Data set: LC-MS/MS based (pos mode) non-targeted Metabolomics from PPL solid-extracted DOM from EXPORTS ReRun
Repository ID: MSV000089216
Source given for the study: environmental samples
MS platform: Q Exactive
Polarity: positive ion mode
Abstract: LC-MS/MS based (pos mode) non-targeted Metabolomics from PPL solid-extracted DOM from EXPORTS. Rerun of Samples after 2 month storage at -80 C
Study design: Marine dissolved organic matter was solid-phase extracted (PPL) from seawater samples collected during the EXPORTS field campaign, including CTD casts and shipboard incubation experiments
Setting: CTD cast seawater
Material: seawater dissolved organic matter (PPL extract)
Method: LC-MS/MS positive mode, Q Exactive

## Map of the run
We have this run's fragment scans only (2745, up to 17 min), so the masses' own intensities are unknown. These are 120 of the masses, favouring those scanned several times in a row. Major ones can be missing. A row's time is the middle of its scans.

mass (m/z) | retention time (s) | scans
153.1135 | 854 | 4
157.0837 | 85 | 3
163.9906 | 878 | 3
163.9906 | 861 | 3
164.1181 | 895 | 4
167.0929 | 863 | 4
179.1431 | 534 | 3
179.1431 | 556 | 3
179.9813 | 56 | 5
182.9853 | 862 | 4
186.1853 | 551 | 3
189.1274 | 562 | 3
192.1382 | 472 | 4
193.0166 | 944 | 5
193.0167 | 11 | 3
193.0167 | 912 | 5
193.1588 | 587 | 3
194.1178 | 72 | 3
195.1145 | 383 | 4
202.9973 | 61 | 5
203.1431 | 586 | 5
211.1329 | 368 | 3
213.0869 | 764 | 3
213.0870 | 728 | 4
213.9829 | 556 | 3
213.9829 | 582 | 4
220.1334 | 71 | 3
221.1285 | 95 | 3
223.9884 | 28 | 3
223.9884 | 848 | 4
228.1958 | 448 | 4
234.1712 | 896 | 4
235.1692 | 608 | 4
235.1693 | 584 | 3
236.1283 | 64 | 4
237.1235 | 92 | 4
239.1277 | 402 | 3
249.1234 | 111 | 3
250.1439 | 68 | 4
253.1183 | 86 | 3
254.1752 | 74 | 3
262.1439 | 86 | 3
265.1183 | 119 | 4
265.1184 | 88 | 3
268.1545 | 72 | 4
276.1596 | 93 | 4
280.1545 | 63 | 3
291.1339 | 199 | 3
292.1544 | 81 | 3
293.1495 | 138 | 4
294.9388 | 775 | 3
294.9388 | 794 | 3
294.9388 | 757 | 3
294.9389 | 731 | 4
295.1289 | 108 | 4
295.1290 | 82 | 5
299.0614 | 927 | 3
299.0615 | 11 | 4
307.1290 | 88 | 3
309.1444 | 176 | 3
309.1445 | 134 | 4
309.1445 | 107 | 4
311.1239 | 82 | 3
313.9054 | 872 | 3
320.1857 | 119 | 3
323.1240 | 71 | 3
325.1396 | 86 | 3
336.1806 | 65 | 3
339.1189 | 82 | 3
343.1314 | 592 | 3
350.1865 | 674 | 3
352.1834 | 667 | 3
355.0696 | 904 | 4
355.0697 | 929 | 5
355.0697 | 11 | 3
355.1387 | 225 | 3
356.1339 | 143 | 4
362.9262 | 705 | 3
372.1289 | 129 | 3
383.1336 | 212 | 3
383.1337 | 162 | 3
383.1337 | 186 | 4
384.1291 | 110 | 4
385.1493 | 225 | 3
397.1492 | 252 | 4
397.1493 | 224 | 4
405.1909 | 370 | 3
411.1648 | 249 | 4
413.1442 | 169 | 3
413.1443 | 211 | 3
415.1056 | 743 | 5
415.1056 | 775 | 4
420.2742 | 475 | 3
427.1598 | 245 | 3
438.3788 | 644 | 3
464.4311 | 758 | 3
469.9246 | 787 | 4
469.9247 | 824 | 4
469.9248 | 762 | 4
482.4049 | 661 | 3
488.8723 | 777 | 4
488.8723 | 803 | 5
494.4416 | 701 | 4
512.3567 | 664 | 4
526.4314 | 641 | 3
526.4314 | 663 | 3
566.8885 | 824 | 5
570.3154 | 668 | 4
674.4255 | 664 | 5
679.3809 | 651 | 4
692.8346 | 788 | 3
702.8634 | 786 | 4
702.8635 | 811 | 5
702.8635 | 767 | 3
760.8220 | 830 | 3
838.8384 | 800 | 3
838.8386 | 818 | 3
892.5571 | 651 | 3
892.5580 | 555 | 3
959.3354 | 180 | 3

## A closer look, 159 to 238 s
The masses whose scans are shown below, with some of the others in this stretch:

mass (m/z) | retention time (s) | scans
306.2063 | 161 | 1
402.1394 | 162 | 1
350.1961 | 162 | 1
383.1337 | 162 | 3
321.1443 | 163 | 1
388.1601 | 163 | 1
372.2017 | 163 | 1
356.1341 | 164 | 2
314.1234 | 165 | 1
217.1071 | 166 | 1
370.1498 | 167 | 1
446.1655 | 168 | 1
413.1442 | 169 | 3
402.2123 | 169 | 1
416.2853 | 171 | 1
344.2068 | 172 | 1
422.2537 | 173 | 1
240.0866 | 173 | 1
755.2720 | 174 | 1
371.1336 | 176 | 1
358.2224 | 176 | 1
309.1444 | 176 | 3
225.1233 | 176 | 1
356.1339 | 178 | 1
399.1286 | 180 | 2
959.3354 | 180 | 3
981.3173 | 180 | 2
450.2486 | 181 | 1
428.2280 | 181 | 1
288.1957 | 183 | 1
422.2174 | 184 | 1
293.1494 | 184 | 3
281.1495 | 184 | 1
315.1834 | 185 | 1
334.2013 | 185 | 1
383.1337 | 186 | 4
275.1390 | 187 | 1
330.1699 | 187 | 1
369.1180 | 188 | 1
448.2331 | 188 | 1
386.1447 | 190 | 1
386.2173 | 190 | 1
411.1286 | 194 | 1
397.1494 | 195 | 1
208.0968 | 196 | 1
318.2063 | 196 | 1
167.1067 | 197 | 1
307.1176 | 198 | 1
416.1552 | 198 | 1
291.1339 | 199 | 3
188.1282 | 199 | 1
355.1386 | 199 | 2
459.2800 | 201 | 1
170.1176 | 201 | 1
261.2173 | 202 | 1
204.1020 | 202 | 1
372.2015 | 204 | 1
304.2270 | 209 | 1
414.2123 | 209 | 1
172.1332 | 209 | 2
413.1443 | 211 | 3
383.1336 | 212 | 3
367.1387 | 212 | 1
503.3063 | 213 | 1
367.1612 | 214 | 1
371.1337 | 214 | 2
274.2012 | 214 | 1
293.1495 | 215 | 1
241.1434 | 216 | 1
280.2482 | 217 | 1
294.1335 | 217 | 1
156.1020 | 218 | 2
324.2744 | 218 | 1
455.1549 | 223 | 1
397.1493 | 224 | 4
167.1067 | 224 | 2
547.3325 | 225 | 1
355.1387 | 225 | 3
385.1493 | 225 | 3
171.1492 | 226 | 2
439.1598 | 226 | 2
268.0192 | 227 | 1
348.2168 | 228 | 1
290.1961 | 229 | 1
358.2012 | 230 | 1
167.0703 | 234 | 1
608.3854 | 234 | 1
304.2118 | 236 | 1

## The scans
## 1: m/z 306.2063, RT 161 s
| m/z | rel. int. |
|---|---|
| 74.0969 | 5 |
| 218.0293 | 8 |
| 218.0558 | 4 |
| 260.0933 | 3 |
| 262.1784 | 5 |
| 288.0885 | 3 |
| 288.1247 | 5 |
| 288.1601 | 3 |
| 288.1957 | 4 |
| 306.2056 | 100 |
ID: Ion formula probably C18H28NO3+.

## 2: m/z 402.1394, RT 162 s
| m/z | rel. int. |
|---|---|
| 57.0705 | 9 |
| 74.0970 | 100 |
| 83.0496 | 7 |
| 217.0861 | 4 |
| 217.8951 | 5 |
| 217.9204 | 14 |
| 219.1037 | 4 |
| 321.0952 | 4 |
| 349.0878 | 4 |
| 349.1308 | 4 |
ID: Ion formula probably C17H24NO10+. This ion alone may not settle the call.
Annotated peaks:
  57.0705 = C4H9+
  83.0496 = C5H7O+
  217.0861 = C13H13O3+ (loss of C4H11NO7)

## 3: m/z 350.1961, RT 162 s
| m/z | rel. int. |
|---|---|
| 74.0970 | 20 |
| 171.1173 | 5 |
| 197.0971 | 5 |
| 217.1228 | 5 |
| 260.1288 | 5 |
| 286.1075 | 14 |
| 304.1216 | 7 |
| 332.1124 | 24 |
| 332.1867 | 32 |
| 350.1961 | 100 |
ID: Ion formula probably C19H28NO5+.
Annotated peaks:
  74.0970 = C4H12N+
  171.1173 = C13H15+ (loss of C6H13NO5)
  217.1228 = C14H17O2+ (loss of C5H11NO3)
  260.1288 = C15H18NO3+ (loss of C4H10O2)
  332.1867 = C19H26NO4+ (loss of H2O)
  350.1961 = C19H28NO5+ precursor

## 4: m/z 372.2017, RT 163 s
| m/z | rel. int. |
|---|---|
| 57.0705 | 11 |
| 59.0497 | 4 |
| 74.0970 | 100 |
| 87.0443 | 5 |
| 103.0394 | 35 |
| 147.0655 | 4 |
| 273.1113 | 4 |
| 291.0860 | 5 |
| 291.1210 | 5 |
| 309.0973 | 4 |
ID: Ion formula probably C18H30NO7+.
Annotated peaks:
  57.0705 = C4H9+
  87.0443 = C4H7O2+
  103.0394 = C4H7O3+
  147.0655 = C6H11O4+

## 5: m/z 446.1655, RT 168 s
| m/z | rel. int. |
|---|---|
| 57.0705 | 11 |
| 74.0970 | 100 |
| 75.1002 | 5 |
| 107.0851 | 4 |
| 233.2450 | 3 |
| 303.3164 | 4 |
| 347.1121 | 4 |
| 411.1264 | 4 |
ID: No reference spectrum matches. Tentative formulas, best first: C19H28NO11+ 0.65; C16H30N3NaO8P+ 0.19. By mass alone: 74.0970 C4H12N+, 57.0705 C4H9+.

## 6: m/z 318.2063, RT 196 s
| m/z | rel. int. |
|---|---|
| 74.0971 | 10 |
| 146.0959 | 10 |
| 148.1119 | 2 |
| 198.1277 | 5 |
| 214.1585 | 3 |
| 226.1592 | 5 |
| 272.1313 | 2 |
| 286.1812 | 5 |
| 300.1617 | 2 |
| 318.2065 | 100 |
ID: Ion formula probably C19H28NO3+.
Annotated peaks:
  74.0971 = C4H12N+
  146.0959 = C10H12N+ (loss of C9H16O3)
  148.1119 = C10H14N+ (loss of C9H14O3)
  198.1277 = C14H16N+ (loss of C5H12O3)
  226.1592 = C16H20N+ (loss of C3H8O3)
  286.1812 = C18H24NO2+ (loss of CH4O)
  318.2065 = C19H28NO3+ precursor

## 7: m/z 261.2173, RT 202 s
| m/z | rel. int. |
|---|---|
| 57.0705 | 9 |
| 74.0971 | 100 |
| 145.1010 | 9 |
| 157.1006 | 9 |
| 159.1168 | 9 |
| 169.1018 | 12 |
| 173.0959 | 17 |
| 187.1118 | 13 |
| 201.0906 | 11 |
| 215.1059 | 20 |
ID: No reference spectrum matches. Tentative formulas, best first: C13H29N2O3+ 0.09. By mass alone: 74.0971 C4H12N+.

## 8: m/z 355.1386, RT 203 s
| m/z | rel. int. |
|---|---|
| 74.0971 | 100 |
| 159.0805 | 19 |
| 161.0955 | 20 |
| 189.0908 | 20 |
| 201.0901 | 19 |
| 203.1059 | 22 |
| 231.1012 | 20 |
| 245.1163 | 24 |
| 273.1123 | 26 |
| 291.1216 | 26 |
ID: Ion formula C17H23O8+; adduct and structure open. This ion alone may not settle the call.
Annotated peaks:
  159.0805 = C11H11O+ (loss of C6H12O7)
  161.0955 = C11H13O+ (loss of C6H10O7)
  189.0908 = C12H13O2+ (loss of C5H10O6)
  231.1012 = C14H15O3+ (loss of C3H8O5)
  273.1123 = C16H17O4+

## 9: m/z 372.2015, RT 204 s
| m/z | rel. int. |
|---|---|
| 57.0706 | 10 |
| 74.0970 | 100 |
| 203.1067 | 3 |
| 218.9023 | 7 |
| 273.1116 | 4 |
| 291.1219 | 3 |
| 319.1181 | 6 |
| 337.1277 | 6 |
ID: Ion formula probably C18H30NO7+.
Annotated peaks:
  57.0706 = C4H9+

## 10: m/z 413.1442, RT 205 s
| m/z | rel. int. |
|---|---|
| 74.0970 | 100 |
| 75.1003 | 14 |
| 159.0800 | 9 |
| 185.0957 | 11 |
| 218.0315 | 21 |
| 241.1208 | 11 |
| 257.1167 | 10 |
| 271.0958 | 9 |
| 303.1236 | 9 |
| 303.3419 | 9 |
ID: Ion formula probably C19H25O10+. Much of the strong signal is not assigned to this ion.

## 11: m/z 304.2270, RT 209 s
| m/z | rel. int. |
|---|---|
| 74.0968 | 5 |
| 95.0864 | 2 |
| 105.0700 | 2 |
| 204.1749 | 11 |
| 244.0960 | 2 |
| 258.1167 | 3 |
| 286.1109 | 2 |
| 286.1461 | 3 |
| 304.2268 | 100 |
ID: Ion formula C19H30NO2+; adduct and structure open.
Annotated peaks:
  74.0968 = C4H12N+
  95.0864 = C7H11+
  105.0700 = C8H9+ (loss of C11H21NO2)
  204.1749 = C14H22N+ (loss of C5H8O2)
  304.2268 = C19H30NO2+ precursor

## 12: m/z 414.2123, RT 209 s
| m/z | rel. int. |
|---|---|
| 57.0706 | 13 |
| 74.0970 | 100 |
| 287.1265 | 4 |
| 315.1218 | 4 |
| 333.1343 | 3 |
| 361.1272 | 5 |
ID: Ion formula probably C20H32NO8+. This spectrum alone may not be enough to confirm it.
Annotated peaks:
  57.0706 = C4H9+

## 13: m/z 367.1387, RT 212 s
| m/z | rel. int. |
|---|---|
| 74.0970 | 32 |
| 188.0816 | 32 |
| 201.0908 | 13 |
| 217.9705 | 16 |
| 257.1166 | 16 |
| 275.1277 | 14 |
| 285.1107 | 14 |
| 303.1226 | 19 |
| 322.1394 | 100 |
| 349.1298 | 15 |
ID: Ion formula C18H23O8+; adduct and structure open. This scan alone may not settle the call.

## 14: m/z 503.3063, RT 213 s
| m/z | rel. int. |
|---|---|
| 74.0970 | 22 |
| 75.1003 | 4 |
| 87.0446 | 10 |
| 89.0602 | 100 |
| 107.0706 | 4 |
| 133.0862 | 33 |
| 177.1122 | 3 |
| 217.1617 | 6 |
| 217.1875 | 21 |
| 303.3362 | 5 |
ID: [M+H]+ of C22H46O12, probably undecaethylene glycol, OCCOCCOCCOCCOCCOCCOCCOCCOCCOCCOCCO.
Possible structures for C22H46O12 [M+H]+ (probability):
  83% undecaethylene glycol, OCCOCCOCCOCCOCCOCCOCCOCCOCCOCCOCCO
  17% not listed
Annotated peaks:
  87.0446 = C4H7O2+
  89.0602 = C4H9O2+
  133.0862 = C6H13O3+

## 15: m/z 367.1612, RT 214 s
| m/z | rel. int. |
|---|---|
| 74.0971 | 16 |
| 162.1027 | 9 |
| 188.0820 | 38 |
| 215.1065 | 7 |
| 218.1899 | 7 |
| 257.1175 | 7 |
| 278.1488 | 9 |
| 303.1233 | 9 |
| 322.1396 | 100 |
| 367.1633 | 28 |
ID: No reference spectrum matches. Formula: undetermined. Mass differences fit CH3NO to 322.1396. By mass alone: 162.1027 C9H12N3+, 74.0971 C4H12N+.

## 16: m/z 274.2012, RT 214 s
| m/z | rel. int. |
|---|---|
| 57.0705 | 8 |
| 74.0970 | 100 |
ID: Ion formula C14H28NO4+; adduct and structure open. This scan alone may not settle the call.
Annotated peaks:
  57.0705 = C4H9+
  74.0970 = C4H12N+

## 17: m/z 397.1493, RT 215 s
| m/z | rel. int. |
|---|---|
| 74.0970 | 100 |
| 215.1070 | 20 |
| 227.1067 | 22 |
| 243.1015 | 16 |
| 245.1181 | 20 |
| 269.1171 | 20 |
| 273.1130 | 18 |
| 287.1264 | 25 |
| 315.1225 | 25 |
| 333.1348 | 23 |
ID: Likely formula C19H24O9 ([M+H]+, ion C19H25O9+).
Annotated peaks:
  215.1070 = C14H15O2+ (loss of C5H10O7)
  227.1067 = C15H15O2+ (loss of C4H10O7)
  243.1015 = C15H15O3+ (loss of C4H10O6)
  245.1181 = C15H17O3+ (loss of C4H8O6)
  269.1171 = C17H17O3+
  273.1130 = C16H17O4+ (loss of C3H8O5)
  333.1348 = C18H21O6+ (loss of CH2O2 + H2O)

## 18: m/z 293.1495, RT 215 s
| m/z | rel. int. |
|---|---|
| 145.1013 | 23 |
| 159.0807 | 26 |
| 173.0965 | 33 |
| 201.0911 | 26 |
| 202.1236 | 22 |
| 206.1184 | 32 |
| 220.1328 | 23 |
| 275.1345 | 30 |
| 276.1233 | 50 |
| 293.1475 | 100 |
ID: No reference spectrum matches. Tentative formulas, best first: C15H21N2O4+ 0.87. If right, neutral C15H20N2O4, [M+H]+. Assuming C15H21N2O4+: fragments: 276.1233 C15H18NO4+, 206.1184 C12H16NO2+, 202.1236 C13H16NO+, 201.0911 C13H13O2+, 173.0965 C12H13O+, 159.0807 C11H11O+, 145.1013 C11H13+. Mass differences fit NH3 to 276.1233.

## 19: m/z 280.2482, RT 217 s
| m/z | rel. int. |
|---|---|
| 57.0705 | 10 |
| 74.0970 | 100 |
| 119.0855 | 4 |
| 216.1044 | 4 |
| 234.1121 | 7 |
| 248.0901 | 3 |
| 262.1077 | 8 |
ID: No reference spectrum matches. Formula: undetermined. By mass alone: 74.0970 C4H12N+, 57.0705 C4H9+.

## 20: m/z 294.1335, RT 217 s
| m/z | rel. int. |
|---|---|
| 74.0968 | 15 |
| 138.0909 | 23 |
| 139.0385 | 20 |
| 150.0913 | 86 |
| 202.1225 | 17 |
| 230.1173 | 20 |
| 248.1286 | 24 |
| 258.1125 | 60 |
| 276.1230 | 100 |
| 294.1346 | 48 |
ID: Likely formula C15H19NO5 ([M+H]+, ion C15H20NO5+).
Annotated peaks:
  74.0968 = C4H12N+
  138.0909 = C8H12NO+ (loss of C7H8O4)
  139.0385 = C7H7O3+ (loss of C8H13NO2)
  150.0913 = C9H12NO+ (loss of C6H8O4)
  202.1225 = C13H16NO+ (loss of C2H4O4)
  230.1173 = C14H16NO2+ (loss of CH2O2 + H2O)
  248.1286 = C14H18NO3+ (loss of CH2O2)
  258.1125 = C15H16NO3+ (loss of 2 H2O)
  276.1230 = C15H18NO4+ (loss of H2O)
  294.1346 = C15H20NO5+ precursor

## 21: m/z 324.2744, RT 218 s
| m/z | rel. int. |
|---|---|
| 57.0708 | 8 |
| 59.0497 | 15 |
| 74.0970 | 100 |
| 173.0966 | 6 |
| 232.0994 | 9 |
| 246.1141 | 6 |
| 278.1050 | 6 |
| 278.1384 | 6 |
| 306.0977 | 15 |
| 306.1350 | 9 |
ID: Ion formula probably C16H38NO5+.
Annotated peaks:
  57.0708 = C4H9+
  59.0497 = C3H7O+

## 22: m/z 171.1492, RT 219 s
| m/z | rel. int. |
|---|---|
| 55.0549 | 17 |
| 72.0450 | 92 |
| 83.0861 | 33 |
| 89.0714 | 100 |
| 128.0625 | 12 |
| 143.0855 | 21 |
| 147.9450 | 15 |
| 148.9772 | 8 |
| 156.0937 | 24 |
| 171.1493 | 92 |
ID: Tentatively 3-Cyclohexyl-1,1-dimethylurea, CN(C)C(=O)NC1CCCCC1 (C9H18N2O, [M+H]+).
Possible structures for C9H18N2O [M+H]+ (probability):
  54% 3-Cyclohexyl-1,1-dimethylurea, CN(C)C(=O)NC1CCCCC1
  46% not listed
Annotated peaks:
  55.0549 = C4H7+ (loss of C5H12N2O)
  72.0450 = C3H6NO+ (loss of C6H13N)
  83.0861 = C6H11+ (loss of C3H8N2O)
  89.0714 = C3H9N2O+ (loss of C6H10)
  171.1493 = C9H19N2O+ precursor

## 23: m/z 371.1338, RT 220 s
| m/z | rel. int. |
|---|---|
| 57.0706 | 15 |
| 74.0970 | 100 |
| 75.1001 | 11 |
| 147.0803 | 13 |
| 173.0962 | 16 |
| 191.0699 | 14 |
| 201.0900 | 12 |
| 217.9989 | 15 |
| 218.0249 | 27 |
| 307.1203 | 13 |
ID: Ion formula probably C17H23O9+.

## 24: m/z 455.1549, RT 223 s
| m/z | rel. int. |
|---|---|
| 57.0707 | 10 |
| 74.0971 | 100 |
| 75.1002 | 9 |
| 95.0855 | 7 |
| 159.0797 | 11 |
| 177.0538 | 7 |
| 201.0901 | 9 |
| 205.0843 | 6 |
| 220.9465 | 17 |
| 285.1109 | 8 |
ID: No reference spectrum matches. Formula: undetermined. By mass alone: 95.0855 C7H11+, 74.0971 C4H12N+.

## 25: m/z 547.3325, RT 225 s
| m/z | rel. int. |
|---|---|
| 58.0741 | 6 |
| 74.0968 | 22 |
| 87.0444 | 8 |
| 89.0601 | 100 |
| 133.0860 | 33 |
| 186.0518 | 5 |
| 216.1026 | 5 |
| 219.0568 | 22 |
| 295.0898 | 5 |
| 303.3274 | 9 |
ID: Tentatively dodecaethylene glycol, OCCOCCOCCOCCOCCOCCOCCOCCOCCOCCOCCOCCO (C24H50O13, [M+H]+). Class: Organooxygen compounds. This scan alone may not settle the call.
Possible structures for C24H50O13 [M+H]+ (probability):
  59% dodecaethylene glycol, OCCOCCOCCOCCOCCOCCOCCOCCOCCOCCOCCOCCO
  41% not listed
Annotated peaks:
  87.0444 = C4H7O2+
  89.0601 = C4H9O2+
  133.0860 = C6H13O3+

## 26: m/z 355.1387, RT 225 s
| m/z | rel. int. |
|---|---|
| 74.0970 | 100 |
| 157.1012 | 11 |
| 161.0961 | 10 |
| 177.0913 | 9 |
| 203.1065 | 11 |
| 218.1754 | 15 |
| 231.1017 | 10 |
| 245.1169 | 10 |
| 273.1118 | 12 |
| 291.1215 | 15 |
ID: Likely formula C17H22O8 ([M+H]+, ion C17H23O8+). Much of the strong signal is not assigned to this ion.

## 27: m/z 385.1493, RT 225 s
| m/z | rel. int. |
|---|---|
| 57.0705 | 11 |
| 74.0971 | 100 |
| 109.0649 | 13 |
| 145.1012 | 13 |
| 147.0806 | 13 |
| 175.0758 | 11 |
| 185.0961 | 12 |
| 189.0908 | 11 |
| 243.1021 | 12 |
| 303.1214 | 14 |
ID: Likely formula C18H24O9 ([M+H]+, ion C18H25O9+).
Annotated peaks:
  57.0705 = C4H9+
  109.0649 = C7H9O+
  145.1012 = C11H13+
  147.0806 = C10H11O+
  175.0758 = C11H11O2+
  185.0961 = C13H13O+
  189.0908 = C12H13O2+ (loss of C6H12O7)
  243.1021 = C15H15O3+

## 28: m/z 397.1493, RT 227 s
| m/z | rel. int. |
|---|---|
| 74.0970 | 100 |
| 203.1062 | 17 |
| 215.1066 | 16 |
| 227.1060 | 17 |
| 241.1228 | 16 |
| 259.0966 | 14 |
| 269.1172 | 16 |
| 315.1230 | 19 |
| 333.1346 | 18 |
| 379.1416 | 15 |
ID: Likely formula C19H24O9 ([M+H]+, ion C19H25O9+).
Annotated peaks:
  203.1062 = C13H15O2+ (loss of C6H10O7)
  215.1066 = C14H15O2+ (loss of C5H10O7)
  241.1228 = C16H17O2+ (loss of C3H8O7)
  259.0966 = C15H15O4+ (loss of C4H10O5)
  269.1172 = C17H17O3+
  315.1230 = C18H19O5+
  333.1346 = C18H21O6+ (loss of CH2O2 + H2O)

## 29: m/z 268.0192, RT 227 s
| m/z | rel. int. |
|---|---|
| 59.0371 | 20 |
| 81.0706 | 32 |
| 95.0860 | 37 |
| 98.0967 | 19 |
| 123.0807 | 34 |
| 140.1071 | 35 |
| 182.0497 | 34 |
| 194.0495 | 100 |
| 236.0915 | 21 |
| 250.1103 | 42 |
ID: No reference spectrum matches. Formula: undetermined.

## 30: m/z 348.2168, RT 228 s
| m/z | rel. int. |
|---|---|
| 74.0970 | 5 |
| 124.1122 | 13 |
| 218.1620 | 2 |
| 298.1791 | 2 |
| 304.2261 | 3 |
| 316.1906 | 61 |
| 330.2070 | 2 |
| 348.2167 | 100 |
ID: Likely formula C20H29NO4 ([M+H]+, ion C20H30NO4+).
Annotated peaks:
  74.0970 = C4H12N+
  124.1122 = C8H14N+
  316.1906 = C19H26NO3+ (loss of CH4O)
  348.2167 = C20H30NO4+ precursor

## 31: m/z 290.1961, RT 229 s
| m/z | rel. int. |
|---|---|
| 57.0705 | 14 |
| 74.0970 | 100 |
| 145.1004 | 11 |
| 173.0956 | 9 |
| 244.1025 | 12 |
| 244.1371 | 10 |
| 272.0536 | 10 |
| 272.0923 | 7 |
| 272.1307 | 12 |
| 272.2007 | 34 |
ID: Likely formula C14H27NO5 ([M+H]+, ion C14H28NO5+). This scan alone may not settle the call.
Annotated peaks:
  57.0705 = C4H9+
  74.0970 = C4H12N+
  173.0956 = C12H13O+

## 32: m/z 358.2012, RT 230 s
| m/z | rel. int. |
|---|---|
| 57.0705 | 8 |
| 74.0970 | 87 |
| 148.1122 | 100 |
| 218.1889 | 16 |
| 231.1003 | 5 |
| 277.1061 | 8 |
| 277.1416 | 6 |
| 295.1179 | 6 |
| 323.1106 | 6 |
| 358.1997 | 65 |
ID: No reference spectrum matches. Tentative formulas, best first: C21H28NO4+ 0.86. Assuming C21H28NO4+: fragment formulas: 148.1122 C10H14N+, 74.0970 C4H12N+, 57.0705 C4H9+.

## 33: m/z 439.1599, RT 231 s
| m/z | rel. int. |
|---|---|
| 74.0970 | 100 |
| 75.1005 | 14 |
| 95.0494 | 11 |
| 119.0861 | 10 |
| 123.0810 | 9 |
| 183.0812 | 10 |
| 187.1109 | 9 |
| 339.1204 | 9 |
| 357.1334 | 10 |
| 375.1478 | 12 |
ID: Ion formula probably C21H27O10+. This scan alone may not settle the call. Much of the strong signal is not assigned to this ion.

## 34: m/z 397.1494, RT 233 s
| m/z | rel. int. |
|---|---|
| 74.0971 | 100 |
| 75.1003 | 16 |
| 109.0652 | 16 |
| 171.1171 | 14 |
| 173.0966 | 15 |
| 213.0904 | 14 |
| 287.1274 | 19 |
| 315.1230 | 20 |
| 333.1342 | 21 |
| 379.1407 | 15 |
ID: Likely formula C19H24O9 ([M+H]+, ion C19H25O9+).
Annotated peaks:
  109.0652 = C7H9O+
  171.1171 = C13H15+
  173.0966 = C12H13O+
  315.1230 = C18H19O5+
  333.1342 = C18H21O6+ (loss of CH2O2 + H2O)
  379.1407 = C19H23O8+ (loss of H2O)

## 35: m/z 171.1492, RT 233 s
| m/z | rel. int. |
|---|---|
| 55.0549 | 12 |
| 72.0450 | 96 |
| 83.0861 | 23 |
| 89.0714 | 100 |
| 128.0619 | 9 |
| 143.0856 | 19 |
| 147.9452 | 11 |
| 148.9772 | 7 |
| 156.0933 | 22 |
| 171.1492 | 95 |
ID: Tentatively 3-Cyclohexyl-1,1-dimethylurea, CN(C)C(=O)NC1CCCCC1 (C9H18N2O, [M+H]+).
Possible structures for C9H18N2O [M+H]+ (probability):
  54% 3-Cyclohexyl-1,1-dimethylurea, CN(C)C(=O)NC1CCCCC1
  46% not listed
Annotated peaks:
  55.0549 = C4H7+ (loss of C5H12N2O)
  72.0450 = C3H6NO+ (loss of C6H13N)
  83.0861 = C6H11+ (loss of C3H8N2O)
  89.0714 = C3H9N2O+ (loss of C6H10)
  171.1492 = C9H19N2O+ precursor

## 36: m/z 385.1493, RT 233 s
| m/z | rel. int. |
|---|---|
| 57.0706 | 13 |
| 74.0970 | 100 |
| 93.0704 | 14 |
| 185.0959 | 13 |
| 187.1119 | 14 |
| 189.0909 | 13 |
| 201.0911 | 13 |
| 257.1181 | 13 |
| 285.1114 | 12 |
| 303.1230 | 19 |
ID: Ion formula probably C18H25O9+.
Annotated peaks:
  57.0706 = C4H9+
  93.0704 = C7H9+
  185.0959 = C13H13O+
  187.1119 = C13H15O+ (loss of C5H10O8)
  189.0909 = C12H13O2+ (loss of C6H12O7)
  201.0911 = C13H13O2+ (loss of C5H12O7)
  257.1181 = C16H17O3+
  303.1230 = C17H19O5+

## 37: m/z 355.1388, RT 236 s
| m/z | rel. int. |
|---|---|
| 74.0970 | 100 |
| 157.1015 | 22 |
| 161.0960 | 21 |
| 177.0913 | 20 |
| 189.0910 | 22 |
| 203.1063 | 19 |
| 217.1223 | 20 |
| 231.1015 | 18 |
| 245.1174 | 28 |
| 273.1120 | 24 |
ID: Likely formula C17H22O8 ([M+H]+, ion C17H23O8+).
Annotated peaks:
  157.1015 = C12H13+ (loss of C5H10O8)
  161.0960 = C11H13O+ (loss of C6H10O7)
  177.0913 = C11H13O2+ (loss of C6H10O6)
  189.0910 = C12H13O2+ (loss of C5H10O6)
  203.1063 = C13H15O2+ (loss of C4H8O6)
  217.1223 = C14H17O2+ (loss of C3H6O6)
  231.1015 = C14H15O3+ (loss of C3H8O5)
  245.1174 = C15H17O3+ (loss of C2H6O5)
  273.1120 = C16H17O4+

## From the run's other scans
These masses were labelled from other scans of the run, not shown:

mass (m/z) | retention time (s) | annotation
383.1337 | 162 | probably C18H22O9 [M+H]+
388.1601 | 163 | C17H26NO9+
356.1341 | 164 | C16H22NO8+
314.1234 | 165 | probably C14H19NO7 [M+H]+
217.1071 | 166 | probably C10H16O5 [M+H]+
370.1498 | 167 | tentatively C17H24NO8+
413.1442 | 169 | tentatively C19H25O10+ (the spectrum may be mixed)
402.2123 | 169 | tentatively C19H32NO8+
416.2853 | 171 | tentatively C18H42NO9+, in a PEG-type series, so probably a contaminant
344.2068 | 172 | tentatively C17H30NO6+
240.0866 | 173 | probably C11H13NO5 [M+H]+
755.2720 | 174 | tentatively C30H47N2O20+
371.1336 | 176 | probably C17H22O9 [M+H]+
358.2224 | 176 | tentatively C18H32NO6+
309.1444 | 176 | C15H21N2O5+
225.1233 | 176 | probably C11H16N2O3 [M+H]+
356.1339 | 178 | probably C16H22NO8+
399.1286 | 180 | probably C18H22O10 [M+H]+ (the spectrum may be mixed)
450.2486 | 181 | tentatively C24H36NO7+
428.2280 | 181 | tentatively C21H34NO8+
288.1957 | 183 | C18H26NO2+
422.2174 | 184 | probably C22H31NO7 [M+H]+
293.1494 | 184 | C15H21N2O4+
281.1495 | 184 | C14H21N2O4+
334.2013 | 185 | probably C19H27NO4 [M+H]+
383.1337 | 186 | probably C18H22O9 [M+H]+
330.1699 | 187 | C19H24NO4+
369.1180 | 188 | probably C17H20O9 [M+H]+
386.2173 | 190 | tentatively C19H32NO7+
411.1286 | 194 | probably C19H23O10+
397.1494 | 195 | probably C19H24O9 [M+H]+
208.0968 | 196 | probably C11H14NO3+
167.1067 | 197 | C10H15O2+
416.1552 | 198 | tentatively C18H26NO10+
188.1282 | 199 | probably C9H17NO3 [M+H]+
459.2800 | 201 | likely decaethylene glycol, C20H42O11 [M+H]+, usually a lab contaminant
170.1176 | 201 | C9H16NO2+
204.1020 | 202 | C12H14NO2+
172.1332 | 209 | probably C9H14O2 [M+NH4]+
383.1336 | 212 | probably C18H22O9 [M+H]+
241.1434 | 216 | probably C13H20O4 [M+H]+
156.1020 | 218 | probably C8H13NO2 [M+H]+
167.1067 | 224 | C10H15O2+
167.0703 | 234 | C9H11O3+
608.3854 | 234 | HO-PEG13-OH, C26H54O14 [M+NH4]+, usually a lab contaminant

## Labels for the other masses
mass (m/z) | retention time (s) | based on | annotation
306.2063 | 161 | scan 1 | tentatively C18H28NO3+
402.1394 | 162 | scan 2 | tentatively C17H24NO10+
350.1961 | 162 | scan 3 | tentatively C19H28NO5+
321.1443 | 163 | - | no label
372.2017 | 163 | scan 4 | tentatively C18H30NO7+
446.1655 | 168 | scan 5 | no label
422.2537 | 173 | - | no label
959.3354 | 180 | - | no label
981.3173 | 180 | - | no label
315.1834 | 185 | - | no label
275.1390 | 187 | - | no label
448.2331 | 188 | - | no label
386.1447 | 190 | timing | probably [M+NH4]+ of the molecule that gives 369.1180 (C17H20O9)
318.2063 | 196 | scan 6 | tentatively C19H28NO3+
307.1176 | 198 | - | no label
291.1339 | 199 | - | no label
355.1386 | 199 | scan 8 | probably C17H23O8+
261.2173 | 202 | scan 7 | no label
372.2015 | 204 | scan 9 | tentatively C18H30NO7+
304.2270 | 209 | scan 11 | C19H30NO2+
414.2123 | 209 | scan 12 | tentatively C20H32NO8+
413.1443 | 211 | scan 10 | tentatively C19H25O10+ (the spectrum may be mixed)
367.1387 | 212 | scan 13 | probably C18H23O8+
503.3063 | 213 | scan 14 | likely undecaethylene glycol, C22H46O12 [M+H]+, usually a lab contaminant
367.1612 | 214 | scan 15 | no label
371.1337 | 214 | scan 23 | tentatively C17H23O9+
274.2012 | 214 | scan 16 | probably C14H28NO4+
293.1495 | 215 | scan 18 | no label
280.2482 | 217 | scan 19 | no label
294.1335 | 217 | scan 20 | probably C15H19NO5 [M+H]+
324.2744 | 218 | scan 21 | tentatively C16H38NO5+
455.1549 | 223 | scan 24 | no label
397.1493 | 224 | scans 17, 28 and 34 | probably C19H24O9 [M+H]+
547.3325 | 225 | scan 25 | tentatively dodecaethylene glycol, C24H50O13 [M+H]+, usually a lab contaminant
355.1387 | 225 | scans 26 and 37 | probably C17H22O8 [M+H]+ (the spectrum may be mixed)
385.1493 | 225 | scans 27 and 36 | probably C18H24O9 [M+H]+
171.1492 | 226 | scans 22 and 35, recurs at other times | tentatively 3-Cyclohexyl-1,1-dimethylurea, C9H18N2O [M+H]+ (perhaps background, or a peak's tail)
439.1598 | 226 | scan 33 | tentatively C21H27O10+ (the spectrum may be mixed)
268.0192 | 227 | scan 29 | no label
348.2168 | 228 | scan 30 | probably C20H29NO4 [M+H]+
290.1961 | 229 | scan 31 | probably C14H27NO5 [M+H]+
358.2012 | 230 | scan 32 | no label
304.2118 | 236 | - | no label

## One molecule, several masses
- At 188 s, 2 masses probably come from one molecule, C17H20O9: 369.1180 [M+H]+ and 386.1447 [M+NH4]+.